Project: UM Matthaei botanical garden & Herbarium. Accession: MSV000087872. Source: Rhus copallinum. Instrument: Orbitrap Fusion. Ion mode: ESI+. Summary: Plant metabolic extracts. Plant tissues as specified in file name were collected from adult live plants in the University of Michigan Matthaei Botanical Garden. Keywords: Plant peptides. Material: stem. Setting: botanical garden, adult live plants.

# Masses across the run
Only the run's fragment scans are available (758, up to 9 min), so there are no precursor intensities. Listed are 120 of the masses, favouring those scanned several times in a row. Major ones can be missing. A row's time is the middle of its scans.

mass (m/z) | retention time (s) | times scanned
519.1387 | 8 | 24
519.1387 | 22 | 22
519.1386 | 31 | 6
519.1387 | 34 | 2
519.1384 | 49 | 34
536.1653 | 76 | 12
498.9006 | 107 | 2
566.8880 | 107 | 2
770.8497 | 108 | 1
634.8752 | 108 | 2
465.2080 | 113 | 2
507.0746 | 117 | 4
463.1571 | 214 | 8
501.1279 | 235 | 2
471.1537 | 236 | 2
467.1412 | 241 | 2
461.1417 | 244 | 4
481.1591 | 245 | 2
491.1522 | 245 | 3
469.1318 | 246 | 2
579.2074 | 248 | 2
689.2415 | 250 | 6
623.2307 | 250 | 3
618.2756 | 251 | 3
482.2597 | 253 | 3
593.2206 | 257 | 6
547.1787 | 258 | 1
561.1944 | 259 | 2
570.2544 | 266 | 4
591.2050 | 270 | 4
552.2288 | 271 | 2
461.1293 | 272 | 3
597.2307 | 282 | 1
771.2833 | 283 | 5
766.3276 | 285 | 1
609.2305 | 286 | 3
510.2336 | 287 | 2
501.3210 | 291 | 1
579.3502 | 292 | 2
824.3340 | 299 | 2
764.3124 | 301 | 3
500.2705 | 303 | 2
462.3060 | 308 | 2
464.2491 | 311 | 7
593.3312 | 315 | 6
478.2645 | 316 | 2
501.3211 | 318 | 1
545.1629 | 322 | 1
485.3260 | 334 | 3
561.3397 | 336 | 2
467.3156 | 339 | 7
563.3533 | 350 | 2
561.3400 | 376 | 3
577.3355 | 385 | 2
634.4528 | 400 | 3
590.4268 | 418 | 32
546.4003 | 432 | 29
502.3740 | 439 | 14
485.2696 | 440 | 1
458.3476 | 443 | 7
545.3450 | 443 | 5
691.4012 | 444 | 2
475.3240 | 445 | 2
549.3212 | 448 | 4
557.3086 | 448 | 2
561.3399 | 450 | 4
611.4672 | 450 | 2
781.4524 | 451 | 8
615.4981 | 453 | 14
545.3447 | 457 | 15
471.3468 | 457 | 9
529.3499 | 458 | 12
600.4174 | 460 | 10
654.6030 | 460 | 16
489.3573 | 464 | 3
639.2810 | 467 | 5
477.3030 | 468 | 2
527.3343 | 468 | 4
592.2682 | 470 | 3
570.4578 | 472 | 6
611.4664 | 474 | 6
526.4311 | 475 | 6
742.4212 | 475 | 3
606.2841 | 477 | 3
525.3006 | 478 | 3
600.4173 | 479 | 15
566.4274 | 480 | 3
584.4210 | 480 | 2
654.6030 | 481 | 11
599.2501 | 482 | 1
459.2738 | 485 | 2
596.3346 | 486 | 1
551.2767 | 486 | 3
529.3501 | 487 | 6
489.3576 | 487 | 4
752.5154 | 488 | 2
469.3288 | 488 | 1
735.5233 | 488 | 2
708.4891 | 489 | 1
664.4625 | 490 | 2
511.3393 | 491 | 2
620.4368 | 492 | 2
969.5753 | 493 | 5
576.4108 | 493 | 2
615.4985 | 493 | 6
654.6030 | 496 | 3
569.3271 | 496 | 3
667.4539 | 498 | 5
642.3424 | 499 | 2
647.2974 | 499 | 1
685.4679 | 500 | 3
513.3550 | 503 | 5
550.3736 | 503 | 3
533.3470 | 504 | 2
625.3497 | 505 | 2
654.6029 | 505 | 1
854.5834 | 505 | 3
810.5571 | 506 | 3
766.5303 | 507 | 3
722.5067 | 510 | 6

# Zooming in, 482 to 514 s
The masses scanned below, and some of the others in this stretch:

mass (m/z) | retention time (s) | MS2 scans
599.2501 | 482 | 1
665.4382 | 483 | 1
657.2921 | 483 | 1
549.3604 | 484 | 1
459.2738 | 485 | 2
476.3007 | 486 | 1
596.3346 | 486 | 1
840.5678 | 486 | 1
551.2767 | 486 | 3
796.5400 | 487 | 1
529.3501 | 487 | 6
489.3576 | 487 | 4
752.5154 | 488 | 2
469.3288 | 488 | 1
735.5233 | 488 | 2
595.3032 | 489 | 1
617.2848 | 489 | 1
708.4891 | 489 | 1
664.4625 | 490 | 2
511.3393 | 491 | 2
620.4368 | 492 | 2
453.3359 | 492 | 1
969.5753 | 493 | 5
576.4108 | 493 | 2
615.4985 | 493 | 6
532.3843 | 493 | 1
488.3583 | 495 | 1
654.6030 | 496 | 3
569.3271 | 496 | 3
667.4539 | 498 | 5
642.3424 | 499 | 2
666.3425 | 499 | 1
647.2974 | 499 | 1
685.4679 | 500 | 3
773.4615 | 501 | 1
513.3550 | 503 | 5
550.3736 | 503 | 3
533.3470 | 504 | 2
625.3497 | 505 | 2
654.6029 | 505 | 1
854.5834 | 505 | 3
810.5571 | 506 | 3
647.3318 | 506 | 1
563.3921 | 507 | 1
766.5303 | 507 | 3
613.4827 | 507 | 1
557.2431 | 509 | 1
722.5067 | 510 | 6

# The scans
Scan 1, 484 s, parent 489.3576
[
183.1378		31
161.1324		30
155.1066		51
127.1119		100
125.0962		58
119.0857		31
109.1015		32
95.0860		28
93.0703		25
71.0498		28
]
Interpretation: The ion is C30H49O5+.
Assigned peaks: 183.1378 C11H19O2+; 161.1324 C12H17+; 155.1066 C9H15O2+; 127.1119 C8H15O+; 125.0962 C8H13O+; 119.0857 C9H11+; 109.1015 C8H13+; 95.0860 C7H11+; 93.0703 C7H9+; 71.0498 C4H7O+

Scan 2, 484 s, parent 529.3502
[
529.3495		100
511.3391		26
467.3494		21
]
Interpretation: C30H50NaO6+; most likely C30H50O6 as [M+Na]+. No structure assigned. A better scan would help confirm this.
Assigned peaks: 529.3495 C30H50NaO6+ precursor; 511.3391 C30H48NaO5+ loss of H2O; 467.3494 C29H48NaO3+ loss of CH2O3

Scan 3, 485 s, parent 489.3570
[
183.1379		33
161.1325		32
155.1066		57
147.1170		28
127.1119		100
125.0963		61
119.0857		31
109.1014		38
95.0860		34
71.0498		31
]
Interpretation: The ion is C30H49O5+.
Assigned peaks: 183.1379 C11H19O2+; 161.1325 C12H17+; 155.1066 C9H15O2+; 147.1170 C11H15+; 127.1119 C8H15O+; 125.0963 C8H13O+; 119.0857 C9H11+; 109.1014 C8H13+; 95.0860 C7H11+; 71.0498 C4H7O+

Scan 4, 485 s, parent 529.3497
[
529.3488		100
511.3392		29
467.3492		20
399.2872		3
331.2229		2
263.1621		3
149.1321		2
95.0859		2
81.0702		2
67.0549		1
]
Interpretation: C30H50NaO6+; most likely C30H50O6 as [M+Na]+. No structure assigned.
Assigned peaks: 529.3488 C30H50NaO6+ precursor; 511.3392 C30H48NaO5+ loss of H2O; 467.3492 C29H48NaO3+ loss of CH2O3; 399.2872 C24H40NaO3+ loss of C6H10O3; 263.1621 C14H24NaO3+; 149.1321 C11H17+; 95.0859 C7H11+; 81.0702 C6H9+; 67.0549 C5H7+

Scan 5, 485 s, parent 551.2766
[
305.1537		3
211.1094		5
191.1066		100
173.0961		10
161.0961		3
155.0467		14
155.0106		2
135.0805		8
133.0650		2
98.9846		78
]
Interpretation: C29H44O8P+; most likely C29H43O8P as [M+H]+. No structure assigned.
Assigned peaks: 211.1094 C8H20O4P+; 191.1066 C12H15O2+; 173.0961 C12H13O+; 155.0467 C4H12O4P+; 135.0805 C9H11O+; 98.9846 H4O4P+
Ranked candidates for C29H43O8P [M+H]+: 0.20 CCCCOP(=O)(OCCCC)OCC(O)COc1ccc(C(C)(C)c2ccc(OCC3CO3)cc2)cc1 (in silico); 0.80 not listed

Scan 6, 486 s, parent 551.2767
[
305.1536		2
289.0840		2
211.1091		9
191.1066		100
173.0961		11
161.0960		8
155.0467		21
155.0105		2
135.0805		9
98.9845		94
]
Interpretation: The ion is C29H44O8P+.
Assigned peaks: 211.1091 C8H20O4P+; 191.1066 C12H15O2+; 173.0961 C12H13O+; 161.0960 C11H13O+; 155.0467 C4H12O4P+; 135.0805 C9H11O+; 98.9845 H4O4P+

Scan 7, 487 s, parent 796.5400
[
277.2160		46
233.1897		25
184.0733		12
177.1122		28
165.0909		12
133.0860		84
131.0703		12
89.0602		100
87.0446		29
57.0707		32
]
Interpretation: C40H78NO14+; most likely C40H74O14 as [M+NH4]+. No structure assigned. Likely class: Benzene and substituted derivatives.
Assigned peaks: 277.2160 C18H29O2+; 233.1897 C16H25O+; 177.1122 C8H17O4+; 165.0909 C10H13O2+; 133.0860 C6H13O3+; 131.0703 C6H11O3+; 89.0602 C4H9O2+; 87.0446 C4H7O2+; 57.0707 C4H9+
Ranked candidates for C40H74O14 [M+NH4]+: 0.48 Triton X-100.13, CC(C)(C)CC(C)(C)c1ccc(OCCOCCOCCOCCOCCOCCOCCOCCOCCOCCOCCOCCOCCO)cc1; 0.15 CCCCCCCCc1ccc(OCCOCCOCCOCCOCCOCCOCCOCCOCCOCCOCCOCCOCCO)cc1; 0.37 not listed

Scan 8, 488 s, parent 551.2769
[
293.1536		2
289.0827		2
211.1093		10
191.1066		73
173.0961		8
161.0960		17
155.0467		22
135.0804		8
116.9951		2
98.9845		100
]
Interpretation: The ion is C29H44O8P+.
Assigned peaks: 211.1093 C8H20O4P+; 191.1066 C12H15O2+; 173.0961 C12H13O+; 161.0960 C11H13O+; 155.0467 C4H12O4P+; 135.0804 C9H11O+; 98.9845 H4O4P+

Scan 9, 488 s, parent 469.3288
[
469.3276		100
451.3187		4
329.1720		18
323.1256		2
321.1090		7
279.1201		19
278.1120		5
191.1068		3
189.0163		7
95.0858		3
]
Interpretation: Tentative composition C28H46NaO4+. Likely class: Benzene and substituted derivatives.
Assigned peaks: 469.3276 C28H46NaO4+ precursor; 451.3187 C28H44NaO3+ loss of H2O; 329.1720 C18H26NaO4+ loss of C10H20; 191.1068 C12H15O2+; 189.0163 C8H6NaO4+; 95.0858 C7H11+
Ranked candidates for C28H46O4 [M+Na]+: 0.05 bis(2-propylheptyl) benzene-1,2-dicarboxylate, CCCCCC(CCC)COC(=O)c1ccccc1C(=O)OCC(CCC)CCCCC; 0.04 bis(5-methyl-2-propan-2-ylhexyl) benzene-1,2-dicarboxylate, CC(C)CCC(COC(=O)c1ccccc1C(=O)OCC(CCC(C)C)C(C)C)C(C)C; 0.04 bis(3-ethyl-2-methylheptan-2-yl) benzene-1,2-dicarboxylate, CCCCC(CC)C(C)(C)OC(=O)c1ccccc1C(=O)OC(C)(C)C(CC)CCCC; 0.87 not listed

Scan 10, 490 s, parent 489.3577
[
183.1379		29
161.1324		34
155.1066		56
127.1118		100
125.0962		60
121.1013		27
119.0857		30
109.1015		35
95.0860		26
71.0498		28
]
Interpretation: The ion is C30H49O5+.
Assigned peaks: 183.1379 C11H19O2+; 161.1324 C12H17+; 155.1066 C9H15O2+; 127.1118 C8H15O+; 125.0962 C8H13O+; 121.1013 C9H13+; 119.0857 C9H11+; 109.1015 C8H13+; 95.0860 C7H11+; 71.0498 C4H7O+

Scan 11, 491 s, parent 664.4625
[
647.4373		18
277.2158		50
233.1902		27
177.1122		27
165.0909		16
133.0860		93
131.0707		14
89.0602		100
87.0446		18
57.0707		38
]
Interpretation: Level 3: related to the [M+NH4]+ ion of Nonoxynol-9, CCCCCCCCCc1ccc(OCCOCCOCCOCCOCCOCCOCCOCCOCCO)cc1, with +CH2O (+30.0106 Da). So [M+NH4]+ of C34H62O11. The formula is firmer than the structure.
Assigned peaks: 647.4373 C34H63O11+ loss of NH3; 277.2158 C18H29O2+; 177.1122 C8H17O4+; 165.0909 C10H13O2+; 133.0860 C6H13O3+; 131.0707 C6H11O3+; 89.0602 C4H9O2+; 87.0446 C4H7O2+; 57.0707 C4H9+

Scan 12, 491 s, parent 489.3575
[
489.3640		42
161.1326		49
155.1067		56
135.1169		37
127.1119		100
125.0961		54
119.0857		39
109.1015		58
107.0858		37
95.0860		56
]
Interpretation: The ion is C30H49O5+.
Assigned peaks: 161.1326 C12H17+; 155.1067 C9H15O2+; 135.1169 C10H15+; 127.1119 C8H15O+; 125.0961 C8H13O+; 119.0857 C9H11+; 109.1015 C8H13+; 107.0858 C8H11+; 95.0860 C7H11+

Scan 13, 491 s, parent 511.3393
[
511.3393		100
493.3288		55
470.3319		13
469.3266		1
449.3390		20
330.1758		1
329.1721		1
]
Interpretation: C30H48NaO5+; most likely C30H48O5 as [M+Na]+. No structure assigned.
Assigned peaks: 511.3393 C30H48NaO5+ precursor; 493.3288 C30H46NaO4+ loss of H2O; 449.3390 C29H46NaO2+ loss of CH2O3

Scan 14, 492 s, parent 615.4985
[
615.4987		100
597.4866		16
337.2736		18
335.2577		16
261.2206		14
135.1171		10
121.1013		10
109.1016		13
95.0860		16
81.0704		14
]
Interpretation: C39H67O5+; most likely C39H66O5 as [M+H]+. No structure assigned. Likely class: Glycerolipids.
Assigned peaks: 615.4987 C39H67O5+ precursor; 597.4866 C39H65O4+ loss of H2O; 337.2736 C21H37O3+; 335.2577 C21H35O3+; 261.2206 C18H29O+; 135.1171 C10H15+; 121.1013 C9H13+; 109.1016 C8H13+; 95.0860 C7H11+; 81.0704 C6H9+

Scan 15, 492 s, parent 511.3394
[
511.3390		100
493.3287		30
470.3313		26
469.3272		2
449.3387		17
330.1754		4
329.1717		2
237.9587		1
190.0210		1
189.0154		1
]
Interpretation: C30H48NaO5+; most likely C30H48O5 as [M+Na]+. No structure assigned.
Assigned peaks: 511.3390 C30H48NaO5+ precursor; 493.3287 C30H46NaO4+ loss of H2O; 469.3272 C28H46NaO4+ loss of C2H2O; 449.3387 C29H46NaO2+ loss of CH2O3; 329.1717 C18H26NaO4+ loss of C12H22O

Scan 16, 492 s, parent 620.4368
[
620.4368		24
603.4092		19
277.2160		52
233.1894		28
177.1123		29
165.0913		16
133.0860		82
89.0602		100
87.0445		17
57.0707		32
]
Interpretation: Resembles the [M+NH4]+ spectrum of Nonoxynol-9 (CCCCCCCCCc1ccc(OCCOCCOCCOCCOCCOCCOCCOCCOCCO)cc1, m/z 634.4525); the precursor differs by -CH2. Formula C32H58O10, [M+NH4]+. Reads as one CH2 fewer (demethylated form or lower homolog). Treat the relationship as a lead only.
Assigned peaks: 620.4368 C32H62NO10+ precursor; 603.4092 C32H59O10+ loss of NH3; 277.2160 C18H29O2+; 233.1894 C16H25O+; 177.1123 C8H17O4+; 165.0913 C10H13O2+; 133.0860 C6H13O3+; 89.0602 C4H9O2+; 87.0445 C4H7O2+; 57.0707 C4H9+

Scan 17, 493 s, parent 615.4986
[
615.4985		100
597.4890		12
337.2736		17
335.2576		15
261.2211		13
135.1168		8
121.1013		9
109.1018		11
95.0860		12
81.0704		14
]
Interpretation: C39H67O5+; most likely C39H66O5 as [M+H]+. No structure assigned. Likely class: Glycerolipids.
Assigned peaks: 615.4985 C39H67O5+ precursor; 597.4890 C39H65O4+ loss of H2O; 337.2736 C21H37O3+; 335.2576 C21H35O3+; 261.2211 C18H29O+; 135.1168 C10H15+; 121.1013 C9H13+; 109.1018 C8H13+; 95.0860 C7H11+; 81.0704 C6H9+

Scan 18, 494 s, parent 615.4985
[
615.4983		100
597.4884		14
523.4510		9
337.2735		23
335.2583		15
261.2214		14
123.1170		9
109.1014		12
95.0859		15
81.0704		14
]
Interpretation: C39H67O5+; most likely C39H66O5 as [M+H]+. No structure assigned. Likely class: Glycerolipids.
Assigned peaks: 615.4983 C39H67O5+ precursor; 597.4884 C39H65O4+ loss of H2O; 523.4510 C36H59O2+ loss of C3H8O3; 337.2735 C21H37O3+; 335.2583 C21H35O3+; 261.2214 C18H29O+; 123.1170 C9H15+; 109.1014 C8H13+; 95.0859 C7H11+; 81.0704 C6H9+

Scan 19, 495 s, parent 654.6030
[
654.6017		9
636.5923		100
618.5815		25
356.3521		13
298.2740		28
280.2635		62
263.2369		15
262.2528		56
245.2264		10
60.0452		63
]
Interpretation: C40H80NO5+; most likely C40H79NO5 as [M+H]+. No structure assigned. Likely class: Sphingolipids.
Assigned peaks: 654.6017 C40H80NO5+ precursor; 636.5923 C40H78NO4+ loss of H2O; 618.5815 C40H76NO3+ loss of 2 H2O; 356.3521 C22H46NO2+; 298.2740 C18H36NO2+; 280.2635 C18H34NO+; 263.2369 C18H31O+; 262.2528 C18H32N+; 245.2264 C18H29+; 60.0452 C2H6NO+

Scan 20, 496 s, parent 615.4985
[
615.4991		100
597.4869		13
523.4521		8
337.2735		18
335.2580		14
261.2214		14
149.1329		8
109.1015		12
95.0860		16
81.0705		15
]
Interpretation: C39H67O5+; most likely C39H66O5 as [M+H]+. No structure assigned. Likely class: Glycerolipids.
Assigned peaks: 615.4991 C39H67O5+ precursor; 597.4869 C39H65O4+ loss of H2O; 523.4521 C36H59O2+ loss of C3H8O3; 337.2735 C21H37O3+; 335.2580 C21H35O3+; 261.2214 C18H29O+; 149.1329 C11H17+; 109.1015 C8H13+; 95.0860 C7H11+; 81.0705 C6H9+

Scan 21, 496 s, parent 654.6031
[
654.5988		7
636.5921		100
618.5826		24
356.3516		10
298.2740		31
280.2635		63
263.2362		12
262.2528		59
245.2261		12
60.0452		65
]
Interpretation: C40H80NO5+; most likely C40H79NO5 as [M+H]+. No structure assigned. Likely class: Sphingolipids.
Assigned peaks: 654.5988 C40H80NO5+ precursor; 636.5921 C40H78NO4+ loss of H2O; 618.5826 C40H76NO3+ loss of 2 H2O; 356.3516 C22H46NO2+; 298.2740 C18H36NO2+; 280.2635 C18H34NO+; 263.2362 C18H31O+; 262.2528 C18H32N+; 245.2261 C18H29+; 60.0452 C2H6NO+

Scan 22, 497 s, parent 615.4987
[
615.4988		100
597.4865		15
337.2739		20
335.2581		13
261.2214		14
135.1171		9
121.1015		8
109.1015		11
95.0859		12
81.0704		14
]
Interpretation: C39H67O5+; most likely C39H66O5 as [M+H]+. No structure assigned. Likely class: Glycerolipids.
Assigned peaks: 615.4988 C39H67O5+ precursor; 597.4865 C39H65O4+ loss of H2O; 337.2739 C21H37O3+; 335.2581 C21H35O3+; 261.2214 C18H29O+; 135.1171 C10H15+; 121.1015 C9H13+; 109.1015 C8H13+; 95.0859 C7H11+; 81.0704 C6H9+

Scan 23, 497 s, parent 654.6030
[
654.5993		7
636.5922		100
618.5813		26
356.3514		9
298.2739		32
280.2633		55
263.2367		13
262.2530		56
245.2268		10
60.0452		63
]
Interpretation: C40H80NO5+; most likely C40H79NO5 as [M+H]+. No structure assigned. Likely class: Sphingolipids.
Assigned peaks: 654.5993 C40H80NO5+ precursor; 636.5922 C40H78NO4+ loss of H2O; 618.5813 C40H76NO3+ loss of 2 H2O; 356.3514 C22H46NO2+; 298.2739 C18H36NO2+; 280.2633 C18H34NO+; 263.2367 C18H31O+; 262.2530 C18H32N+; 245.2268 C18H29+; 60.0452 C2H6NO+

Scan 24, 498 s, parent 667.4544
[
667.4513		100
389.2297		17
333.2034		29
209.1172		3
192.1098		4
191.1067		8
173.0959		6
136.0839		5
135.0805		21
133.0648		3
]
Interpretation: Tentative composition C39H64NaO7+.
Assigned peaks: 667.4513 C39H64NaO7+ precursor; 389.2297 C21H34NaO5+; 333.2034 C18H30NaO4+; 209.1172 C12H17O3+; 191.1067 C12H15O2+; 173.0959 C12H13O+; 135.0805 C9H11O+; 133.0648 C9H9O+

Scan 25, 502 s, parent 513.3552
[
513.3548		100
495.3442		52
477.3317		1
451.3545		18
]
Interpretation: The ion is C30H50NaO5+.
Assigned peaks: 513.3548 C30H50NaO5+ precursor; 495.3442 C30H48NaO4+ loss of H2O; 451.3545 C29H48NaO2+ loss of CH2O3

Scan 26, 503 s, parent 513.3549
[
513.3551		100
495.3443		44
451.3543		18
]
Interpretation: The ion is C30H50NaO5+. A better scan would help confirm this.
Assigned peaks: 513.3551 C30H50NaO5+ precursor; 495.3443 C30H48NaO4+ loss of H2O; 451.3543 C29H48NaO2+ loss of CH2O3

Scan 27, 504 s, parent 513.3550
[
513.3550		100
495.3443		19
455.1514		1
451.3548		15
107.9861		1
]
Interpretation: The ion is C30H50NaO5+.
Assigned peaks: 513.3550 C30H50NaO5+ precursor; 495.3443 C30H48NaO4+ loss of H2O; 451.3548 C29H48NaO2+ loss of CH2O3

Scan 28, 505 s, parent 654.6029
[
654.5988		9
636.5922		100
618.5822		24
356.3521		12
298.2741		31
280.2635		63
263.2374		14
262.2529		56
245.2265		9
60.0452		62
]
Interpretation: C40H80NO5+; most likely C40H79NO5 as [M+H]+. No structure assigned. Likely class: Sphingolipids.
Assigned peaks: 654.5988 C40H80NO5+ precursor; 636.5922 C40H78NO4+ loss of H2O; 618.5822 C40H76NO3+ loss of 2 H2O; 356.3521 C22H46NO2+; 298.2741 C18H36NO2+; 280.2635 C18H34NO+; 263.2374 C18H31O+; 262.2529 C18H32N+; 245.2265 C18H29+; 60.0452 C2H6NO+

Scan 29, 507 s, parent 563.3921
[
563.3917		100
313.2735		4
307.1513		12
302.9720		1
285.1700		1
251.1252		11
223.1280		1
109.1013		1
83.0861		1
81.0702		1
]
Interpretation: Tentative composition C31H56NaO7+.
Assigned peaks: 563.3917 C31H56NaO7+ precursor; 313.2735 C19H37O3+; 307.1513 C15H24NaO5+; 285.1700 C15H25O5+; 251.1252 C12H20NaO4+; 109.1013 C8H13+; 83.0861 C6H11+; 81.0702 C6H9+

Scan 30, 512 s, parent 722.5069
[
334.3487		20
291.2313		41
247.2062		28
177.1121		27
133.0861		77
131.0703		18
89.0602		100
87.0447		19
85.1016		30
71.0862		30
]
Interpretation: The ion is C37H72NO12+. Likely class: Phenol ethers.
Assigned peaks: 334.3487 C23H44N+; 291.2313 C19H31O2+; 247.2062 C17H27O+; 177.1121 C8H17O4+; 133.0861 C6H13O3+; 131.0703 C6H11O3+; 89.0602 C4H9O2+; 87.0447 C4H7O2+; 85.1016 C6H13+; 71.0862 C5H11+

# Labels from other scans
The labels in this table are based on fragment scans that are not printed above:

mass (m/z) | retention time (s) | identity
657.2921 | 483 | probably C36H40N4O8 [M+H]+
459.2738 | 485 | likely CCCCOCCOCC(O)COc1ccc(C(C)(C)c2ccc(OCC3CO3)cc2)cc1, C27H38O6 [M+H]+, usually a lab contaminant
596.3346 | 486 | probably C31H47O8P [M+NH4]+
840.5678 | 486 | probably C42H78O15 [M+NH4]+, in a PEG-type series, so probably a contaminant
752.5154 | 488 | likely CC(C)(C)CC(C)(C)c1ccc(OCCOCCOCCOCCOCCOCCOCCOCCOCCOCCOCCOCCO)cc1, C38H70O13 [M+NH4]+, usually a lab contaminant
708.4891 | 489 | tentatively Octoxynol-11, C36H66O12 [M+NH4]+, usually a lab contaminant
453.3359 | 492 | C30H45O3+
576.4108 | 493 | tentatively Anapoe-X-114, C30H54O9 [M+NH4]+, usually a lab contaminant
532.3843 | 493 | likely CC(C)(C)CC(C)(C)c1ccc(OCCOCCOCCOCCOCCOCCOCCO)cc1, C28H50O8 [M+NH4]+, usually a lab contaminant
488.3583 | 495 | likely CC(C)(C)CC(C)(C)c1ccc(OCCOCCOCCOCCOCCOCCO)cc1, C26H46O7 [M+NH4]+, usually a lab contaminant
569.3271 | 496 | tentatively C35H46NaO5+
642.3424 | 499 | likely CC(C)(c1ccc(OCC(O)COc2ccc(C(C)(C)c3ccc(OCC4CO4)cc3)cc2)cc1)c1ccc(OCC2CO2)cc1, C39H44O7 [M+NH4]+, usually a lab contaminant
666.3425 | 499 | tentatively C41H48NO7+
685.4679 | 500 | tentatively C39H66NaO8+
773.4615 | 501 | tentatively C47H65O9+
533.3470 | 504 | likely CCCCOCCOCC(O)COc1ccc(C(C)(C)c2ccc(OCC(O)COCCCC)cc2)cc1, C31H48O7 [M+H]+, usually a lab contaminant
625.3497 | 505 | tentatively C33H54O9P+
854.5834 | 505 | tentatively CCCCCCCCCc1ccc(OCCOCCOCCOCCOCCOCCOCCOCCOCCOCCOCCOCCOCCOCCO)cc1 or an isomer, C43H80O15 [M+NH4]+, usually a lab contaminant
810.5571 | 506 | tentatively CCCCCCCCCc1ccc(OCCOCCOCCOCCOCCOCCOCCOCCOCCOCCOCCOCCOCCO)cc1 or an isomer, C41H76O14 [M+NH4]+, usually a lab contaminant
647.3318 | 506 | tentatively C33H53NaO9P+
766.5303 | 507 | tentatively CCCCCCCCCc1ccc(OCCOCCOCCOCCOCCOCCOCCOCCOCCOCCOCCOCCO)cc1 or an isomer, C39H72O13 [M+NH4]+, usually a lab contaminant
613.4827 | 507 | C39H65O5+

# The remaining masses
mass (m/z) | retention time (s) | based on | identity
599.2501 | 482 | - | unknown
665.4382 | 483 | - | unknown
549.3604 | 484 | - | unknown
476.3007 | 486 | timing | probably [M+NH4]+ of the molecule that gives 459.2738 (C27H38O6), usually a lab contaminant
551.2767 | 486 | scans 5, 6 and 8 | probably C29H43O8P [M+H]+
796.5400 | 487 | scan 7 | probably C40H74O14 [M+NH4]+, in a PEG-type series, so probably a contaminant
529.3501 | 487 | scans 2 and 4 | probably C30H50O6 [M+Na]+
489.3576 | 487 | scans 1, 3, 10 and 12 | C30H49O5+
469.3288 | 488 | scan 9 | tentatively C28H46NaO4+
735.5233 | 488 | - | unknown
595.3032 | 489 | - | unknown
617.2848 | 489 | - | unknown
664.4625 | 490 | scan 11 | probably C34H62O11 [M+NH4]+, in a PEG-type series, so probably a contaminant
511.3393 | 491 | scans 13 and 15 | probably C30H48O5 [M+Na]+
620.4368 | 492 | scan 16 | probably C32H58O10 [M+NH4]+, in a PEG-type series, so probably a contaminant
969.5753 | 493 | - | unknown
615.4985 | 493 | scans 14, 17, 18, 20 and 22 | probably C39H66O5 [M+H]+
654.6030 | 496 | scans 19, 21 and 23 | probably C40H79NO5 [M+H]+
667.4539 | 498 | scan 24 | tentatively C39H64NaO7+
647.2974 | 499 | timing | probably [M+Na]+ of the molecule that gives 642.3424 (C39H44O7), usually a lab contaminant
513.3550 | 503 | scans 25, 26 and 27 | C30H50NaO5+
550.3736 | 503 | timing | probably [M+NH4]+ of the molecule that gives 533.3470 (C31H48O7), usually a lab contaminant
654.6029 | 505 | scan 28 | probably C40H79NO5 [M+H]+
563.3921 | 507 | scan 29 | tentatively C31H56NaO7+
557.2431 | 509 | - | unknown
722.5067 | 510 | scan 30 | C37H72NO12+

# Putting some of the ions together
- At 485 s, 2 masses probably come from one molecule, likely CCCCOCCOCC(O)COc1ccc(C(C)(C)c2ccc(OCC3CO3)cc2)cc1 (C27H38O6), usually a lab contaminant: 459.2738 [M+H]+ and 476.3007 [M+NH4]+.
- At 499 s, 2 masses probably come from one molecule, likely CC(C)(c1ccc(OCC(O)COc2ccc(C(C)(C)c3ccc(OCC4CO4)cc3)cc2)cc1)c1ccc(OCC2CO2)cc1 (C39H44O7), usually a lab contaminant: 642.3424 [M+NH4]+ and 647.2974 [M+Na]+.
- At 504 s, 2 masses probably come from one molecule, likely CCCCOCCOCC(O)COc1ccc(C(C)(C)c2ccc(OCC(O)COCCCC)cc2)cc1 (C31H48O7), usually a lab contaminant: 533.3470 [M+H]+ and 550.3736 [M+NH4]+.